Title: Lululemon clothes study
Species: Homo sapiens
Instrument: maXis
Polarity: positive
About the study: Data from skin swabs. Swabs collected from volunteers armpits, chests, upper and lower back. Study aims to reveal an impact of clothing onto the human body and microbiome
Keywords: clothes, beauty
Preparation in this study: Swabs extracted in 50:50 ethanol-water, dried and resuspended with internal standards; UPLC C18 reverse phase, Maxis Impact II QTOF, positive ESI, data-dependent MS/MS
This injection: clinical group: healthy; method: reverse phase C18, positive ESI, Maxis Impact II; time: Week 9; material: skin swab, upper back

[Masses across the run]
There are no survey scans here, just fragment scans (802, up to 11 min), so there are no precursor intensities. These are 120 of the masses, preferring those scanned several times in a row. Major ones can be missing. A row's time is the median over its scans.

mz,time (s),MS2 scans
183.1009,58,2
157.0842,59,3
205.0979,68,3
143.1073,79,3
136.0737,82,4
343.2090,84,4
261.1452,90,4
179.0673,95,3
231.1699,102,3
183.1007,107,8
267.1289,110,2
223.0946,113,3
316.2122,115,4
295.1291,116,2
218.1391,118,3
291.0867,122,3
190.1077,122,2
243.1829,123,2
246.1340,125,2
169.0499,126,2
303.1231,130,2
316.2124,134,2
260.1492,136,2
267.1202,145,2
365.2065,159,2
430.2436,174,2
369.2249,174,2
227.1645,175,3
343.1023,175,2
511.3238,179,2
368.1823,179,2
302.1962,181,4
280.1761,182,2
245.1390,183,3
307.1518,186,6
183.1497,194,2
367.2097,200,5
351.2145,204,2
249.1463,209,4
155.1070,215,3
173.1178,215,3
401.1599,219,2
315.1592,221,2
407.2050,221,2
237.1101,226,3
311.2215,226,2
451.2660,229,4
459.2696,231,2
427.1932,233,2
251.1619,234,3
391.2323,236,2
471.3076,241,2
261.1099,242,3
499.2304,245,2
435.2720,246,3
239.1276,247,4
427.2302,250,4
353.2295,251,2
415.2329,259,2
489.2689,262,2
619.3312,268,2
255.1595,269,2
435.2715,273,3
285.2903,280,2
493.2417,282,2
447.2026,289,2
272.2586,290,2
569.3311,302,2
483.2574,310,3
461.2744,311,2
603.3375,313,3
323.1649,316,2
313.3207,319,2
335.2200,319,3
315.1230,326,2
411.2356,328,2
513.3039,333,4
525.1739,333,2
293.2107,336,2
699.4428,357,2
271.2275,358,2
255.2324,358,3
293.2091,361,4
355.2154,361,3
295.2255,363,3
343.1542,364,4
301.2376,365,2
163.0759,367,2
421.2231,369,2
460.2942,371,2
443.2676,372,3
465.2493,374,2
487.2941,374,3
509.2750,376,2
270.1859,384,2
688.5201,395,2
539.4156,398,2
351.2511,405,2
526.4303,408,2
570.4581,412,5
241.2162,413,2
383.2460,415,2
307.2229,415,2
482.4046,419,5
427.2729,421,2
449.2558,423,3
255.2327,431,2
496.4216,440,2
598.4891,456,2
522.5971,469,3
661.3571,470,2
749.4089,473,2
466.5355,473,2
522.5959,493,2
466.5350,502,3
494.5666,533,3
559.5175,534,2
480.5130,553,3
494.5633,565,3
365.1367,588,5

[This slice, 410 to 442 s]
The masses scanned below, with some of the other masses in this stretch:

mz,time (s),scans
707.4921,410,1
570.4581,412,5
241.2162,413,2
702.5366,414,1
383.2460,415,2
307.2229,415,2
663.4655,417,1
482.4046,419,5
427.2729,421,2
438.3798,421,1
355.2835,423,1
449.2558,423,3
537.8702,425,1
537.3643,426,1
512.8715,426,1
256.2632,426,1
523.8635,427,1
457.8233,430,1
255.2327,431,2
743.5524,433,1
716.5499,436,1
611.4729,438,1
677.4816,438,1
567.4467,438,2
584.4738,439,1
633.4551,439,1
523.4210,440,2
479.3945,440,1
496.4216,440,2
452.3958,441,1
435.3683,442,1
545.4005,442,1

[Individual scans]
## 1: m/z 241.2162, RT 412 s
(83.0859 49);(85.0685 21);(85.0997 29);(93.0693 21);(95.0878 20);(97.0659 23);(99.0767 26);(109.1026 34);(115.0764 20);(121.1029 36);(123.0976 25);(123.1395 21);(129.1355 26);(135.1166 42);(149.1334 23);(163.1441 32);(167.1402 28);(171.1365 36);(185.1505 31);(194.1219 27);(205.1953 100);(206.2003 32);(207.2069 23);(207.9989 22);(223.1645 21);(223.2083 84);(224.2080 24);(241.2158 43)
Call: Ion formula C15H29O2+; adduct and structure open. Some main peaks are unassigned, so the spectrum may be mixed.

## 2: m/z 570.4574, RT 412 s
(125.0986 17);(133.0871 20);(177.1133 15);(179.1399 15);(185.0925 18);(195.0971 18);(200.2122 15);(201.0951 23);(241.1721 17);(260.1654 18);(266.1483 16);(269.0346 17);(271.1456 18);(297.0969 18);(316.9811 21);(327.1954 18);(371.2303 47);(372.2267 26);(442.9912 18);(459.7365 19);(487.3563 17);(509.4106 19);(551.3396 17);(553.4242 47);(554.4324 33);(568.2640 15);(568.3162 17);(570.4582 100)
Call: Ion formula C29H64NO9+; adduct and structure open. A better scan would help confirm this.

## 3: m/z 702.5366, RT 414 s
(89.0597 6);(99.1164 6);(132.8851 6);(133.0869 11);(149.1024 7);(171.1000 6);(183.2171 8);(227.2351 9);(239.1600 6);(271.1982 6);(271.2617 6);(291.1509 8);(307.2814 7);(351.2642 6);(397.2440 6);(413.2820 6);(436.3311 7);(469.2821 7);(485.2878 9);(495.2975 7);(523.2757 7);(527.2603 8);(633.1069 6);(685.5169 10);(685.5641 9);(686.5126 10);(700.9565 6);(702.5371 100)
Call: Best ion formula, uncertain: C35H76NO12+. A better scan would help confirm this.

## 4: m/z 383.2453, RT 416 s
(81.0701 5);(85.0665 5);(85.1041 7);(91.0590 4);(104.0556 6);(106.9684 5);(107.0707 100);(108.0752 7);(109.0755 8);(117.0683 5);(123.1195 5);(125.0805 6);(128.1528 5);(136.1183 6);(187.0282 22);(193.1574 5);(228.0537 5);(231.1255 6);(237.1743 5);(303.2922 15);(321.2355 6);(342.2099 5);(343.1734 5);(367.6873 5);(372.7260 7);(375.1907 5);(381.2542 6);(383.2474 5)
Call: [M+H]+ of C18H38O6S; a weak lead is 2-(2-tetradecoxyethoxy)ethyl hydrogen sulfate, CCCCCCCCCCCCCCOCCOCCOS(=O)(=O)O or something close to it. Likely class: Organic sulfuric acids and derivatives. A better scan would help confirm this.
Fragment ions: 81.0701: C6H9+; 85.0665: C5H9O+; 91.0590: C4H11S+; 107.0707: C4H11O3+; 117.0683: C9H9+; 187.0282: C4H11O6S+ (loss of C14H28); 193.1574: C13H21O+; 303.2922: C18H39O3+ (loss of SO3); 383.2474: precursor

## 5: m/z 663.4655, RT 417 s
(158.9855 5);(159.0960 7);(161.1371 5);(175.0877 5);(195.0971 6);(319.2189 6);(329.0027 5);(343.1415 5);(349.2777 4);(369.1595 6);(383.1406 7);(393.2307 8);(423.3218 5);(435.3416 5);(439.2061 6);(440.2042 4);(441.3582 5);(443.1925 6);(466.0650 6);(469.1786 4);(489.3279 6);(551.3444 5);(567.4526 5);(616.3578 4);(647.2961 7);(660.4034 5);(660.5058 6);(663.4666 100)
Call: Best ion formula, uncertain: C33H68NaO11+. Another ion of the same compound would help confirm this.

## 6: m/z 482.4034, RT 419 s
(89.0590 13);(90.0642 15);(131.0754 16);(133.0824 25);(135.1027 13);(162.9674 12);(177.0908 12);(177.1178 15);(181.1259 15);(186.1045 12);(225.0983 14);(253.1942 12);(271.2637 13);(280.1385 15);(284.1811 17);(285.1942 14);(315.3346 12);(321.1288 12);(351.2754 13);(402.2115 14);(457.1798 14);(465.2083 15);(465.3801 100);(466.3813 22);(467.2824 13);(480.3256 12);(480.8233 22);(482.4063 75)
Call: Ion formula C25H56NO7+; adduct and structure open. A better scan would help confirm this. Some main peaks are unassigned, so the spectrum may be mixed.

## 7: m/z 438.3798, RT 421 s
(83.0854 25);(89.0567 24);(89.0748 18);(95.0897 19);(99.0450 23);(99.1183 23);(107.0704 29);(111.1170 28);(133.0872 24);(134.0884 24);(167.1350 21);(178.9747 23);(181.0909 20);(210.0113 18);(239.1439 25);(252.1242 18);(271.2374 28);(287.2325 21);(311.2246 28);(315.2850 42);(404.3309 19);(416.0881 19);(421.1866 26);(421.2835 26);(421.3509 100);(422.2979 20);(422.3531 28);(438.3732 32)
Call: Ion formula C23H52NO6+; adduct and structure open. A better scan would help confirm this. Some main peaks are unassigned, so the spectrum may be mixed.

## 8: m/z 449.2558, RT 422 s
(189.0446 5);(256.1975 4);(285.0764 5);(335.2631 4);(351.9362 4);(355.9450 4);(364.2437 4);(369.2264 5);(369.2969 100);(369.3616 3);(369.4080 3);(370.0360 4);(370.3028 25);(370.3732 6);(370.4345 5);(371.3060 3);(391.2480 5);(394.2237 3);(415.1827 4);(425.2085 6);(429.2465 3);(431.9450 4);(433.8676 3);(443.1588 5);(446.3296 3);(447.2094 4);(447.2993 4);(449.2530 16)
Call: [M+Na]+ of C20H42O7S; a weak lead is 2-[2-(2-tetradecoxyethoxy)ethoxy]ethyl hydrogen sulfate, CCCCCCCCCCCCCCOCCOCCOCCOS(=O)(=O)O or something close to it. Likely class: Organic sulfuric acids and derivatives. A better scan would help confirm this.
Fragment ions: 369.2969: C20H42NaO4+ (loss of SO3); 391.2480: C20H39O5S+; 449.2530: precursor

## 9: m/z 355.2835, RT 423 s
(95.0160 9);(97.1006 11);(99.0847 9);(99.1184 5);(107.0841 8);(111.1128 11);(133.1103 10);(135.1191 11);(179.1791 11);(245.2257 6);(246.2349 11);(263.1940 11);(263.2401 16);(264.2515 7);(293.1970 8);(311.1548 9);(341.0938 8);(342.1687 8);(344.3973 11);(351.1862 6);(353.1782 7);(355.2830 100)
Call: Ion formula C21H39O4+; adduct and structure open. A better scan would help confirm this.

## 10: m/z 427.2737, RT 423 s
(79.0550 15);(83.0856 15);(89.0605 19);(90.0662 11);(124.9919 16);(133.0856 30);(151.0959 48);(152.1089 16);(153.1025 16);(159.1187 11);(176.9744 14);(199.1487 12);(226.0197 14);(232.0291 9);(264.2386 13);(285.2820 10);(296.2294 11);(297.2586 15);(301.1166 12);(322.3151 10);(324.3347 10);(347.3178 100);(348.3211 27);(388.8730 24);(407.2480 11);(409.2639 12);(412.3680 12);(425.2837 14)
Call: Elutes with scan 8, and together they fit one molecule, C20H42O7S, as [M+Na]+ there and [M+H]+ here. [M+H]+ of C20H42O7S; probably 2-[2-(2-tetradecoxyethoxy)ethoxy]ethyl hydrogen sulfate, CCCCCCCCCCCCCCOCCOCCOCCOS(=O)(=O)O or a near isomer.
Fragment ions: 79.0550: C6H7+; 83.0856: C6H11+; 89.0605: C4H9O2+; 124.9919: C2H5O4S+; 133.0856: C6H13O3+; 151.0959: C6H15O4+; 199.1487: C15H19+; 285.2820: C18H37O2+ (loss of C2H6O5S); 297.2586: C19H37S+; 347.3178: C20H43O4+ (loss of SO3); 409.2639: C20H41O6S+ (loss of H2O)

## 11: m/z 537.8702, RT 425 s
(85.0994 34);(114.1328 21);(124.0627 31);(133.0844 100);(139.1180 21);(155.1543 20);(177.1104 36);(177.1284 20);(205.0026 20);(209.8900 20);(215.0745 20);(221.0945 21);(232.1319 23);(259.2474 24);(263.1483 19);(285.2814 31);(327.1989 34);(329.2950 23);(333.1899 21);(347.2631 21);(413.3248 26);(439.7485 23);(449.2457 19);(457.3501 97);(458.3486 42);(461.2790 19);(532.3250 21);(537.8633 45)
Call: Small ions: 155.1543 C9H19N2+, 85.0994 C6H13+.

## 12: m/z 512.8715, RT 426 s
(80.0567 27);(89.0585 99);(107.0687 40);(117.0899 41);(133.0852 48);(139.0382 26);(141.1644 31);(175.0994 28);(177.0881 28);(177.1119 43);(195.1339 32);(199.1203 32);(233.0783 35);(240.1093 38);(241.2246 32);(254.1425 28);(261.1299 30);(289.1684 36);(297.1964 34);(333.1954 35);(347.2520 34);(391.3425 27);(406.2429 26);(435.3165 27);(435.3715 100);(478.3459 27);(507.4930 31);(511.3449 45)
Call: Small ions: 141.1644 C10H21+, 107.0687 C4H11O3+, 89.0585 C4H9O2+.

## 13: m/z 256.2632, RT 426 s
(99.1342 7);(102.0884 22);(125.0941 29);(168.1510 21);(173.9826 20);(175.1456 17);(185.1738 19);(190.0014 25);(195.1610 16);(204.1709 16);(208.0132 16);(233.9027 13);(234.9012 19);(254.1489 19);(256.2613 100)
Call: Best ion formula, uncertain: C16H34NO+. A better scan would help confirm this. Some main peaks are unassigned, so the spectrum may be mixed.

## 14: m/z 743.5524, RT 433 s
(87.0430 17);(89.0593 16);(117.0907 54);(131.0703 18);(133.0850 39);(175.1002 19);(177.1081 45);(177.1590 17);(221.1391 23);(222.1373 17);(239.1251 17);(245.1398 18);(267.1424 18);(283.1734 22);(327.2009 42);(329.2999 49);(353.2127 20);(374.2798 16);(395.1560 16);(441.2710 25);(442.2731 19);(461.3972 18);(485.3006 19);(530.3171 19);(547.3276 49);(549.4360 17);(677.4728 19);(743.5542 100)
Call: Best ion formula, uncertain: C38H79O13+.

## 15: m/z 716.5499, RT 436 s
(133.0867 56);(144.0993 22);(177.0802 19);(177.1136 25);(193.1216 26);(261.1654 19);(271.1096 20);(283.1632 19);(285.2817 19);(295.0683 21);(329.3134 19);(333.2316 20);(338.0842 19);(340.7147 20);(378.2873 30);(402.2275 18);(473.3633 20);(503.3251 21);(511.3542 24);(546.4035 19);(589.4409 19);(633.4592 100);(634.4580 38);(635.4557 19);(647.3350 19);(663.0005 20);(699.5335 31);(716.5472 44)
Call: Best ion formula, uncertain: C36H78NO12+. A better scan would help confirm this.

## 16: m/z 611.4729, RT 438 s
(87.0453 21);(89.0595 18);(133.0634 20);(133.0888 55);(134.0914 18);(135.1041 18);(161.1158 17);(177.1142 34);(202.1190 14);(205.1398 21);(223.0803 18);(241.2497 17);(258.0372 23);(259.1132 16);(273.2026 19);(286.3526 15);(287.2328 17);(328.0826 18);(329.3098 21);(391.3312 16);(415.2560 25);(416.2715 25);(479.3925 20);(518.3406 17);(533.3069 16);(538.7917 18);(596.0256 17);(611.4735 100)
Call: Best ion formula, uncertain: C32H67O10+. A better scan would help confirm this. Some main peaks are unassigned, so the spectrum may be mixed.

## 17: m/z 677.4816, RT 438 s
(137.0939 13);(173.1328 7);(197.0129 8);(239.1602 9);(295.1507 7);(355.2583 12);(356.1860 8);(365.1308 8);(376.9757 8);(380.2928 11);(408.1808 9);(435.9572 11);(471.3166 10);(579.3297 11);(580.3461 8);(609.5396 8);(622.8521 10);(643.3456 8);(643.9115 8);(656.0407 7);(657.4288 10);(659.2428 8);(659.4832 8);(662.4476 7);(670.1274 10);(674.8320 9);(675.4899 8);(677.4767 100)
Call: Best ion formula, uncertain: C34H70NaO11+. Another ion of the same compound would help confirm this.

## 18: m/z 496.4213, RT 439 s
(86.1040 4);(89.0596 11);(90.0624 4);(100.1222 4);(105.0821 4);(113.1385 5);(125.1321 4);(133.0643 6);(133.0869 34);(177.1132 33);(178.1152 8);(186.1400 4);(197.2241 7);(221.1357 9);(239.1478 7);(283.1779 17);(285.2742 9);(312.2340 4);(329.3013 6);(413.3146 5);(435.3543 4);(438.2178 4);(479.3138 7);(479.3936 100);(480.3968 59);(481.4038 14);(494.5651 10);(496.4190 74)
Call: Ion C26H58NO7+, likely [M+NH4]+ of C26H54O7; structure open. A better scan would help confirm this.
Fragment ions: 125.1321: C9H17+; 133.0643: C9H9O+; 239.1478: C10H23O6+; 283.1779: C12H27O7+; 479.3936: C26H55O7+ (loss of NH3); 496.4190: precursor
Chance of each structure for C26H54O7 [M+NH4]+: 3,6,9,12,15,18-Hexaoxadotriacontan-1-ol, CCCCCCCCCCCCCCOCCOCCOCCOCCOCCOCCO 0.30; not listed 0.70

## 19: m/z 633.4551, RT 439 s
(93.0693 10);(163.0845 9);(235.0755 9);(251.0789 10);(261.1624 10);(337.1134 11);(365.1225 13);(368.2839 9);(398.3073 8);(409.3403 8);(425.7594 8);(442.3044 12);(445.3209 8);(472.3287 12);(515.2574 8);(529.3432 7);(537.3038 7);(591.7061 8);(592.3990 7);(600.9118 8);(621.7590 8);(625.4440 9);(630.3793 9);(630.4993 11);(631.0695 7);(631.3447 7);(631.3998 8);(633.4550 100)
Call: Best ion formula, uncertain: C32H66NaO10+. Another ion of the same compound would help confirm this.

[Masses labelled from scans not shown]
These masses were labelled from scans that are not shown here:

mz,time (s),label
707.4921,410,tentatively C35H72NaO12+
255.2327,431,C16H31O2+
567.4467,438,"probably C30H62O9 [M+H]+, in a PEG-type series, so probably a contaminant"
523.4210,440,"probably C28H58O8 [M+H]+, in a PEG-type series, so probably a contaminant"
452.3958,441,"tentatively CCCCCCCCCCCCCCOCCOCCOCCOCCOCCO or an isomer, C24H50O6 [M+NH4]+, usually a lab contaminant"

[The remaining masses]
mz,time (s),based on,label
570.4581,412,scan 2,"probably C29H64NO9+, in a PEG-type series, so probably a contaminant"
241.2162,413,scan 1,probably C15H29O2+ (the spectrum may be mixed)
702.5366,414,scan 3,"tentatively C35H76NO12+, in a PEG-type series, so probably a contaminant"
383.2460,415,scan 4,"tentatively 2-(2-tetradecoxyethoxy)ethyl hydrogen sulfate or an isomer, C18H38O6S [M+H]+, usually a lab contaminant"
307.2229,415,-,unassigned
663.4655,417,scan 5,tentatively C33H68NaO11+
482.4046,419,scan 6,"probably C25H56NO7+ (the spectrum may be mixed), in a PEG-type series, so probably a contaminant"
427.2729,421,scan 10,"likely 2-[2-(2-tetradecoxyethoxy)ethoxy]ethyl hydrogen sulfate or an isomer, C20H42O7S [M+H]+, usually a lab contaminant"
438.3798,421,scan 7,"probably C23H52NO6+ (the spectrum may be mixed), in a PEG-type series, so probably a contaminant"
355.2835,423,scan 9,probably C21H39O4+
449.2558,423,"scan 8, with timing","probably [M+Na]+ of the molecule that gives 427.2729 (C20H42O7S), usually a lab contaminant"
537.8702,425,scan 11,unassigned
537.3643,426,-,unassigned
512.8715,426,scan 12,unassigned
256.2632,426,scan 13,tentatively C16H34NO+ (the spectrum may be mixed)
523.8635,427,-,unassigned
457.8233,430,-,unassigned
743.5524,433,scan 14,tentatively C38H79O13+
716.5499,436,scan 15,tentatively C36H78NO12+
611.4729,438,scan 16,"tentatively C32H67O10+ (the spectrum may be mixed), in a PEG-type series, so probably a contaminant"
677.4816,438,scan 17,tentatively C34H70NaO11+
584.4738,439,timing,"probably [M+NH4]+ of the molecule that gives 567.4467 (C30H62O9), in a PEG-type series, so probably a contaminant"
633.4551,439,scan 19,tentatively C32H66NaO10+
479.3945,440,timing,probably [M+H]+ of the molecule that gives 496.4216 (C26H54O7)
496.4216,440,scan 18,probably C26H54O7 [M+NH4]+
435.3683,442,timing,"probably [M+H]+ of the molecule that gives 452.3958 (tentatively CCCCCCCCCCCCCCOCCOCCOCCOCCOCCO or an isomer), usually a lab contaminant"
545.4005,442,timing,"probably [M+Na]+ of the molecule that gives 523.4210 (C28H58O8), in a PEG-type series, so probably a contaminant"

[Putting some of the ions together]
- At 421 s, 2 masses probably come from one molecule, likely 2-[2-(2-tetradecoxyethoxy)ethoxy]ethyl hydrogen sulfate or an isomer (C20H42O7S), usually a lab contaminant: 427.2729 [M+H]+ and 449.2558 [M+Na]+.
- At 438 s, 2 masses probably come from one molecule, C30H62O9, in a PEG-type series, so probably a contaminant: 567.4467 [M+H]+ and 584.4738 [M+NH4]+.
- At 440 s, 2 masses probably come from one molecule, C28H58O8, in a PEG-type series, so probably a contaminant: 523.4210 [M+H]+ and 545.4005 [M+Na]+.
- At 440 s, 2 masses probably come from one molecule, C26H54O7: 496.4216 [M+NH4]+ and 479.3945 [M+H]+.
- At 441 s, 2 masses probably come from one molecule, tentatively CCCCCCCCCCCCCCOCCOCCOCCOCCOCCO or an isomer (C24H50O6), usually a lab contaminant: 452.3958 [M+NH4]+ and 435.3683 [M+H]+.